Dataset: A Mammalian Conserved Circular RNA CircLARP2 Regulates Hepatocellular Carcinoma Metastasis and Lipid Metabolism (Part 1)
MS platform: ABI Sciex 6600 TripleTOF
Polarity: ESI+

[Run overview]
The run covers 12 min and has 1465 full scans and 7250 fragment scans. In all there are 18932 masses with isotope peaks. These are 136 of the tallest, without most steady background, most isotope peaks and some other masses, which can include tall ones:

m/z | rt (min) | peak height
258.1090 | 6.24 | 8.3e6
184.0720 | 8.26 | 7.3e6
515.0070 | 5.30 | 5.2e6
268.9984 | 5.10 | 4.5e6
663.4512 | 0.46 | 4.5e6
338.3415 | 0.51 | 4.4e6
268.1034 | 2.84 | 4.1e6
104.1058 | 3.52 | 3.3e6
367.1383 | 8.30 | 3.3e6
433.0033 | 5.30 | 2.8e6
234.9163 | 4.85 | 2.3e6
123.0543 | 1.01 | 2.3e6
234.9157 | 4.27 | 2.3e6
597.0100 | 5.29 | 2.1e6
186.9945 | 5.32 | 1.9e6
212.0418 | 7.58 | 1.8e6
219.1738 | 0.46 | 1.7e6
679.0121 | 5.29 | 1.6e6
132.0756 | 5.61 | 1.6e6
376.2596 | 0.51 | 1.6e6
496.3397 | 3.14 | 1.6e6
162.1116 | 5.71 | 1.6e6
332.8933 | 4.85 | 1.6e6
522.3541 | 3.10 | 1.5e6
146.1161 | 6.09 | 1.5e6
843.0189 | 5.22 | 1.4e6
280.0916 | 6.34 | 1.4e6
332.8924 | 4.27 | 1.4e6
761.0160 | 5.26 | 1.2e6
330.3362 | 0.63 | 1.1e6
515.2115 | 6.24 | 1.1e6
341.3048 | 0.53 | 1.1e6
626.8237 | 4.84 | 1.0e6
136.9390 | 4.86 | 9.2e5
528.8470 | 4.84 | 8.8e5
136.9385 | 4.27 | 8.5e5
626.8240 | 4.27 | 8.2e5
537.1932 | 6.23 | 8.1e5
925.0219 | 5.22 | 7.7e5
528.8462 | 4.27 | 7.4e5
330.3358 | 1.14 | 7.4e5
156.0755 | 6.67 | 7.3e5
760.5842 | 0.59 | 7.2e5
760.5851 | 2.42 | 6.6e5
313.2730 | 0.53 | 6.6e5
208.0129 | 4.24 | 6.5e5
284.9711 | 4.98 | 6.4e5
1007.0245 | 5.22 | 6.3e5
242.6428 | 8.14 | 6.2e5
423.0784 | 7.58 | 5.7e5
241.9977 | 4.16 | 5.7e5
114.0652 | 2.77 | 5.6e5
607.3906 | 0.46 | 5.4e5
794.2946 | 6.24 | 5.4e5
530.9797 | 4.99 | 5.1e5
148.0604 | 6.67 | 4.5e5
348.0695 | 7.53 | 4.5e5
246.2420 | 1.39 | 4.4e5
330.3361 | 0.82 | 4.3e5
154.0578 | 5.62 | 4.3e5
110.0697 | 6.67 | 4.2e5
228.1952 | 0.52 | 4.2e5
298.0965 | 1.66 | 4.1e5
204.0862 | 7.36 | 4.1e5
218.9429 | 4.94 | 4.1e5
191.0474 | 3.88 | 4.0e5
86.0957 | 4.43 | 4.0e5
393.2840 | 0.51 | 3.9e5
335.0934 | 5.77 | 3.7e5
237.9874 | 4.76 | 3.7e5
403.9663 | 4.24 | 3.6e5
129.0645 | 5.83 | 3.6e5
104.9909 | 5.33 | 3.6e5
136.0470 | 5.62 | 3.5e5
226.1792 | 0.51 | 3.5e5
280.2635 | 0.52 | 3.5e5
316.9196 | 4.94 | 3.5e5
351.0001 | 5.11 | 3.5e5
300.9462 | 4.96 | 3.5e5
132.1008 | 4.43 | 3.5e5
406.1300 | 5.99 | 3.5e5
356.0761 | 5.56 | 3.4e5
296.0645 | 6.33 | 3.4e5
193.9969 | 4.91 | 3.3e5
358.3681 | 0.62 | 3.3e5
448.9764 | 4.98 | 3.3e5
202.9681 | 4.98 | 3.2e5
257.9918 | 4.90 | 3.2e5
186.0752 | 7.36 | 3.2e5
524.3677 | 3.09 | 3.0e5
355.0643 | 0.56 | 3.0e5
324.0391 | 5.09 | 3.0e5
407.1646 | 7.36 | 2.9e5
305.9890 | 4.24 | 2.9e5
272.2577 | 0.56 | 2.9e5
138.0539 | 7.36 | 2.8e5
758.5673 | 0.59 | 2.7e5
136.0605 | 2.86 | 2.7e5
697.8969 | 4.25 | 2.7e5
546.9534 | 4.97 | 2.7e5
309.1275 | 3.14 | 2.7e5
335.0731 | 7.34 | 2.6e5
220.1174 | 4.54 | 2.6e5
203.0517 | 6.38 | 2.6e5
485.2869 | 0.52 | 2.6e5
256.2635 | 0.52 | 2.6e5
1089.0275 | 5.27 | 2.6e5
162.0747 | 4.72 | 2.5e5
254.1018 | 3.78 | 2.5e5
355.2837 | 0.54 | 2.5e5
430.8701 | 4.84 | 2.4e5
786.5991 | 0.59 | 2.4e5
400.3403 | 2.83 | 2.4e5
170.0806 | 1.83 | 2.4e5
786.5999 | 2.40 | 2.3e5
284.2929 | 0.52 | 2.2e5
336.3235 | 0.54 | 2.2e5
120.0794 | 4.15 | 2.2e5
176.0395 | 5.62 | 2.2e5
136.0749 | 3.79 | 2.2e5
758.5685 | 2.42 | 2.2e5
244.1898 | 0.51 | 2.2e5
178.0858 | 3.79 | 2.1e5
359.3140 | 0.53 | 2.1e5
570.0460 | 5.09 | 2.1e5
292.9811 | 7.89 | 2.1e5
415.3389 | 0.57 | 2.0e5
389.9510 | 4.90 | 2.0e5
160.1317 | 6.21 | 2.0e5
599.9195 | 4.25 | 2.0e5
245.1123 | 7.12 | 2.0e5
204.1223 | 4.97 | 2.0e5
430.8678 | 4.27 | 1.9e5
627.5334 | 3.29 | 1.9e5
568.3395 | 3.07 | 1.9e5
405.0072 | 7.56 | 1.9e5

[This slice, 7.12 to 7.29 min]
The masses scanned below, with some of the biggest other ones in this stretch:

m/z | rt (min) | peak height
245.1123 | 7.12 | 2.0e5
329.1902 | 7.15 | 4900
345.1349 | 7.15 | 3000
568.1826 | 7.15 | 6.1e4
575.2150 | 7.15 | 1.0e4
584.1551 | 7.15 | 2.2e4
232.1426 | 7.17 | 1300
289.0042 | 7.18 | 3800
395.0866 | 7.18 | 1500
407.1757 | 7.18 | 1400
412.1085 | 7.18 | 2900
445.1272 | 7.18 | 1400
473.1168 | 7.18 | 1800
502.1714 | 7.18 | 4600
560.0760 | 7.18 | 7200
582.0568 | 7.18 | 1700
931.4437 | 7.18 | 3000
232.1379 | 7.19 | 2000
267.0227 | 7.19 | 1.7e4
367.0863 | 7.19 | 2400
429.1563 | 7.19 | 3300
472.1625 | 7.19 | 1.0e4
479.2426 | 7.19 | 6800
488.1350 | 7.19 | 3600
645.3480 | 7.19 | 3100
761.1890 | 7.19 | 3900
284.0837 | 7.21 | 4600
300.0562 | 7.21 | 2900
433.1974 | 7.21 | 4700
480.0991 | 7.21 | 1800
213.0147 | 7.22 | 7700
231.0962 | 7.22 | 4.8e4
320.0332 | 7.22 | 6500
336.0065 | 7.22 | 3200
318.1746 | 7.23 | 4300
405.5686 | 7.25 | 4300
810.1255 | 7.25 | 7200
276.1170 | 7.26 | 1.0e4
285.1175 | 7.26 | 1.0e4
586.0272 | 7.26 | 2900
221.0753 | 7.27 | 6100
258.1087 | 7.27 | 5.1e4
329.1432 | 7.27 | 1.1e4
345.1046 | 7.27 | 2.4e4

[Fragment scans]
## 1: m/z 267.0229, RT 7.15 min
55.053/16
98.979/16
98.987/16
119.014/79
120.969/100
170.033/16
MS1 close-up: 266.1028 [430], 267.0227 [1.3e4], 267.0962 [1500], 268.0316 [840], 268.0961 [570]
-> The ion is C6H13NaO8P+. This ion alone may not settle the call.
Fragment ions:
  55.053 = C4H7+
  120.969 = C2H2O4P+

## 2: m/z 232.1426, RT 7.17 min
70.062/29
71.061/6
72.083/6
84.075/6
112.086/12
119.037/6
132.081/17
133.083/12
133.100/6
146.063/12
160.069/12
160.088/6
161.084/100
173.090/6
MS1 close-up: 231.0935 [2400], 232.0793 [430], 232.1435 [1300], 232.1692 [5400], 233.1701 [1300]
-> Fragments with one fitting formula: 71.061 C3H7N2+. Formula candidates: C13H18N3O+ 0.14. The spectrum may be mixed.

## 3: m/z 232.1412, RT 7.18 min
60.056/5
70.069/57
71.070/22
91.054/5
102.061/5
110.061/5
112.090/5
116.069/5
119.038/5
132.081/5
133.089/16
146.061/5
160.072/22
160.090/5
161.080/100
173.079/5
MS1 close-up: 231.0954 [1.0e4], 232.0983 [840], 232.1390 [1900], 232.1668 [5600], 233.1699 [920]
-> Fragments with one fitting formula: 110.061 C6H8NO+. The spectrum may be mixed.

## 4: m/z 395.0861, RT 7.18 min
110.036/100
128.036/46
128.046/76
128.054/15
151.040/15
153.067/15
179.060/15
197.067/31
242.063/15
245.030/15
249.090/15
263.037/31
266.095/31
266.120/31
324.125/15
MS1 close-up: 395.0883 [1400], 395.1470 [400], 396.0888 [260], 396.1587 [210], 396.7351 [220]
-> Formula candidates: C18H17F2N2O4S+ 0.09.

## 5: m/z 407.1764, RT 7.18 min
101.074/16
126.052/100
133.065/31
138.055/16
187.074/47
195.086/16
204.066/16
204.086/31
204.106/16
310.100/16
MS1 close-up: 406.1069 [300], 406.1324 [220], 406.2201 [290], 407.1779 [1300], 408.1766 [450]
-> Best ion formula, uncertain: C15H27N4O9+.
Fragment ions:
  133.065 = C9H9O+
  138.055 = C7H8NO2+
  204.066 = C11H10NO3+
  204.086 = C8H14NO5+
Chance of each structure for C15H26N4O9 [M+H]+:
  CC(=O)NC1C(NC(=O)CC(NC(=O)C(C)N)C(=O)O)OC(CO)C(O)C1O (in silico), p=12%
  CC(=O)NC1C(NC(=O)CC(N)C(=O)NC(C)C(=O)O)OC(CO)C(O)C1O (in silico), p=5%
  CC(=O)NC1C(NC(=O)CC(NCN)C(=O)CC(=O)O)OC(CO)C(O)C1O, p=4%
  none of these, p=79%

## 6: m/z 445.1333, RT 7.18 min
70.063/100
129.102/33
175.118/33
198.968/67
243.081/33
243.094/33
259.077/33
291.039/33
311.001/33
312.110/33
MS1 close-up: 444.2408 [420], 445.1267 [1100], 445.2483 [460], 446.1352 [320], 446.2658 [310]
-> Best ion formula, uncertain: C15H26KN4O9+. This ion alone may not settle the call.
Fragment ions:
  129.102 = C6H13N2O+
  175.118 = C6H15N4O2+
  243.081 = C6H15N2O8+
  243.094 = C5H15N4O7+
  259.077 = C6H15N2O9+
  312.110 = C14H18NO7+

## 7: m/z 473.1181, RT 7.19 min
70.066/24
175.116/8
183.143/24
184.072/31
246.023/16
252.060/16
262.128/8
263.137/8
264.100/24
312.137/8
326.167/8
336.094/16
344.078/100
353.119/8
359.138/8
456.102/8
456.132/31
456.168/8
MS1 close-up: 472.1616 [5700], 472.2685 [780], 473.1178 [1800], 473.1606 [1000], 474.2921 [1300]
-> Losses from the precursor: C5H7NO3 to 344.078. Fragments with one fitting formula: 70.066 C4H8N+. Often a marker: 70.066 (proline immonium); isomers are possible. The spectrum may be mixed.

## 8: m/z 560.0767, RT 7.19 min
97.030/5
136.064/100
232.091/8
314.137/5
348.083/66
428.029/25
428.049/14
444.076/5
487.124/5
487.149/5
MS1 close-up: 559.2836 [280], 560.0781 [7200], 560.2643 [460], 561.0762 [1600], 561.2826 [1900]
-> C15H24N5O14P2+; most likely C15H23N5O14P2 as [M+H]+. No structure assigned. Likely class: Purine nucleotides.
Fragment ions:
  97.030 = C5H5O2+
  232.091 = C8H14N3O5+
Chance of each structure for C15H23N5O14P2 [M+H]+:
  Adenosine 5'-diphosphoribose, Nc1ncnc2c1ncn2C1OC(COP(=O)(O)OP(=O)(O)OCC(O)C(O)C(O)C=O)C(O)C1O, p=13%
  2'-(5-phosphoribosyl)-5'-AMP, Nc1ncnc2c1ncn2C1OC(COP(=O)(O)O)C(O)C1OC1OC(COP(=O)(O)O)C(O)C1O, p=3%
  none of these, p=84%

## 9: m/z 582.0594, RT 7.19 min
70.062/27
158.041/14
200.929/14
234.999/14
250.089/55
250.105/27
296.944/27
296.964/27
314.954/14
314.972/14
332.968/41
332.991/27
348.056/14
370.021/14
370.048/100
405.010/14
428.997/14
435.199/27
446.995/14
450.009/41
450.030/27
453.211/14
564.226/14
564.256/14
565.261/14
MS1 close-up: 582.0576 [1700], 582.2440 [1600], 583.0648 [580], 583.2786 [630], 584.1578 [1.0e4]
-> Appears at about the same time as scan 8, and the two masses fit one molecule, C15H23N5O14P2, as [M+H]+ there and [M+Na]+ here. That would make the ion C15H23N5NaO14P2+.

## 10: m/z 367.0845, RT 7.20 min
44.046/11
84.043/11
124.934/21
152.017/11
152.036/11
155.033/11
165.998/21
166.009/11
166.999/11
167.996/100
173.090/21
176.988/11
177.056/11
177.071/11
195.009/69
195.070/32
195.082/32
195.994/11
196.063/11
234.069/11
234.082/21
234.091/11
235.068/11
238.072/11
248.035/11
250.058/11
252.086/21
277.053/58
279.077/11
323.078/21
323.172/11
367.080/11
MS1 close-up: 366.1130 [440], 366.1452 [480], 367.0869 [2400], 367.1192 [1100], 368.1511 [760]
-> Best ion formula, uncertain: C10H21N2NaO9P+. This ion alone may not settle the call.

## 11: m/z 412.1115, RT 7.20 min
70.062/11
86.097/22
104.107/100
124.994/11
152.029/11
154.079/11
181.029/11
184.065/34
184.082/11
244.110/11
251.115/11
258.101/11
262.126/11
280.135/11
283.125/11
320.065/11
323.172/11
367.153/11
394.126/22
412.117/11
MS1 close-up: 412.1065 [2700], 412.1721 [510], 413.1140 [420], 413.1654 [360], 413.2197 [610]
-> Fragments with one fitting formula: 104.107 C5H14NO+, 86.097 C5H12N+. Often a marker: 104.107 (choline), 86.097 (leucine or isoleucine immonium); isomers are possible.

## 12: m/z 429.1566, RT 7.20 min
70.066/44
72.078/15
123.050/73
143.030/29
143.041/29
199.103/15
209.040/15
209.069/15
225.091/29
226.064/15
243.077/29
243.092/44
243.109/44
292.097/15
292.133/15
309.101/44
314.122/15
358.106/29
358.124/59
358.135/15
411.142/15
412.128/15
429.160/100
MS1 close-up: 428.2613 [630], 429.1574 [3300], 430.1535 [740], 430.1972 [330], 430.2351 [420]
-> Best ion formula, uncertain: C15H26N4NaO9+. This ion alone may not settle the call.
Fragment ions:
  70.066 = C4H8N+
  199.103 = C4H15N4O5+
  243.077 = C13H11N2O3+
  243.092 = C5H15N4O7+
  292.097 = C9H19NNaO8+
  412.128 = C15H23N3NaO9+ (NH3 lost)
  429.160 = C15H26N4NaO9+ precursor

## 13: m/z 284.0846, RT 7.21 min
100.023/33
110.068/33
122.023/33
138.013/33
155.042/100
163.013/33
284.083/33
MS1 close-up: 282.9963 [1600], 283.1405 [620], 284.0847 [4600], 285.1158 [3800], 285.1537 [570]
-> C9H15N3NaO6+; most likely C9H15N3O6 as [M+Na]+. No structure assigned. Likely class: Carboxylic acids and derivatives. This ion alone may not settle the call.
Fragment ions:
  110.068 = C3H9N3Na+
  122.023 = C6H4NO2+
  155.042 = C4H8N2NaO3+
  284.083 = C9H15N3NaO6+ precursor

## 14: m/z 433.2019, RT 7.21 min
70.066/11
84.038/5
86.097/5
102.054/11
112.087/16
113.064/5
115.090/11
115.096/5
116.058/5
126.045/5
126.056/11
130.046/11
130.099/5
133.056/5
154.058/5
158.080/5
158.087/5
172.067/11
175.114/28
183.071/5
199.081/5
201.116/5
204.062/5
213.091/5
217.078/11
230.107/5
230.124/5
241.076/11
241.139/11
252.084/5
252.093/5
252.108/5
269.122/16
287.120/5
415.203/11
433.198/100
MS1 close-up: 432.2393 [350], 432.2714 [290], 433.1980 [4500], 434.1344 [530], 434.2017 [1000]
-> Losses from the precursor: C8H13NO5 to 230.124. Fragments with one fitting formula: 102.054 C4H8NO2+, 86.097 C5H12N+, 70.066 C4H8N+. Often a marker: 86.097 (leucine or isoleucine immonium), 70.066 (proline immonium); isomers are possible.

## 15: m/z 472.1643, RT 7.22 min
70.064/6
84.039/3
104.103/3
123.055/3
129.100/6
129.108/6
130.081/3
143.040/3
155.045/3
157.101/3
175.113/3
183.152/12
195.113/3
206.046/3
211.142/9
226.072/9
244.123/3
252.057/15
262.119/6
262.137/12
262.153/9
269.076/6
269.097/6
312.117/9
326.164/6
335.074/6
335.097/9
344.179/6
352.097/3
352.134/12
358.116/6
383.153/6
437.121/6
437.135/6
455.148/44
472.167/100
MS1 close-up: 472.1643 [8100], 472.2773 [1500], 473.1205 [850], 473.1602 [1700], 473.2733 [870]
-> Fragments with one fitting formula: 157.101 C12H13+, 70.064 C4H8N+.

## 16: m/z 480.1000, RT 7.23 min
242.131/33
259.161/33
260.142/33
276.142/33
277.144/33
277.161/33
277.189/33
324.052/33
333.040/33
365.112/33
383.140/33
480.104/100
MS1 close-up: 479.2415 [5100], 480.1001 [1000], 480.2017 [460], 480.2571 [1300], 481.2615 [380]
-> Likely folic acid, Nc1nc(=O)c2nc(CNc3ccc(C(=O)NC(CCC(=O)O)C(=O)O)cc3)cnc2[nH]1 (C19H19N7O6, [M+K]+). This ion alone may not settle the call. The spectrum may be mixed.
Fragment ions:
  277.144 = C17H17N4+
  365.112 = C16H18KN6O2+
  480.104 = C19H19KN7O6+ precursor

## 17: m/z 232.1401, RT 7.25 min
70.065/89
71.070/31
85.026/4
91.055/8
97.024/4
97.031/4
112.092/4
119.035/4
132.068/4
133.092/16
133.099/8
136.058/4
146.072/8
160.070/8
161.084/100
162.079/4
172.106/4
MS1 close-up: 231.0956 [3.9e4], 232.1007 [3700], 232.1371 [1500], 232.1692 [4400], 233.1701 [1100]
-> Fragments with one fitting formula: 70.065 C4H8N+. Often a marker: 70.065 (proline immonium); isomers are possible.

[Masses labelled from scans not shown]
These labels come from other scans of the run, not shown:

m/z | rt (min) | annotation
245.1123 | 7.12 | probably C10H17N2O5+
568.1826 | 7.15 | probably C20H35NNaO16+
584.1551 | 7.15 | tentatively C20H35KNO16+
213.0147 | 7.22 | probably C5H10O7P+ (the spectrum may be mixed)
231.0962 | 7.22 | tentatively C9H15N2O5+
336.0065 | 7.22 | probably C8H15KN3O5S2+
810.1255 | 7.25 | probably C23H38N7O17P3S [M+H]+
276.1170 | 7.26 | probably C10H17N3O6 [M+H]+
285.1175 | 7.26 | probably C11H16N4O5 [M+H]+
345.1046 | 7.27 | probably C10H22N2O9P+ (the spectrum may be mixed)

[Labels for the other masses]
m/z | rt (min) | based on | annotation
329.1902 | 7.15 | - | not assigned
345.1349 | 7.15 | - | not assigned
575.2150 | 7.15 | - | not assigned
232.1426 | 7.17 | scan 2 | not assigned
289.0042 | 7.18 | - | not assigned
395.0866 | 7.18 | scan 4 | not assigned
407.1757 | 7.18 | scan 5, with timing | probably [M+H]+ of the molecule that gives 429.1563 (tentatively C15H26N4O9)
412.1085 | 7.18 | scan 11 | not assigned
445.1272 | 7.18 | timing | probably [M+K]+ of the molecule that gives 429.1563 (tentatively C15H26N4O9)
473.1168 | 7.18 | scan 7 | not assigned
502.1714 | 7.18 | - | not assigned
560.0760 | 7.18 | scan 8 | probably C15H23N5O14P2 [M+H]+
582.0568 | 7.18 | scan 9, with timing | probably [M+Na]+ of the molecule that gives 560.0760 (C15H23N5O14P2)
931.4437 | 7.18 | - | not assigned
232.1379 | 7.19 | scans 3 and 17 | not assigned
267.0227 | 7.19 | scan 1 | probably C6H13NaO8P+
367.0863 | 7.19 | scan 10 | tentatively C10H21N2NaO9P+
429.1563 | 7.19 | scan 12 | tentatively C15H26N4NaO9+, which with 407.1757 and 445.1272 fits [M+Na]+ of C15H26N4O9
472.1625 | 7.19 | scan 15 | not assigned
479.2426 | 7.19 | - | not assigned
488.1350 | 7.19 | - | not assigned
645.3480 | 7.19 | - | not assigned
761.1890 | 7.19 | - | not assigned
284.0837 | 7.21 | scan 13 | probably C9H15N3O6 [M+Na]+
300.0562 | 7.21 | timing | probably [M+K]+ of the molecule that gives 284.0837 (C9H15N3O6)
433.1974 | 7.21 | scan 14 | not assigned
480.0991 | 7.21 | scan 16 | likely folic acid, C19H19N7O6 [M+K]+ (the spectrum may be mixed)
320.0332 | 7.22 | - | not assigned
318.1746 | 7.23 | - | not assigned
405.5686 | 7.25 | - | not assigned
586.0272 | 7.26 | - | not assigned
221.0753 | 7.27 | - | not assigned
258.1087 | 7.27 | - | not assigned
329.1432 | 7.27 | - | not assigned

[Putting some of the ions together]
- At 7.18 min, 2 masses probably come from one molecule, C15H23N5O14P2: 560.0760 [M+H]+ and 582.0568 [M+Na]+.
- At 7.19 min, 3 masses probably come from one molecule, C15H26N4O9: 429.1563 [M+Na]+, 407.1757 [M+H]+ and 445.1272 [M+K]+.
- At 7.21 min, 2 masses probably come from one molecule, C9H15N3O6: 284.0837 [M+Na]+ and 300.0562 [M+K]+.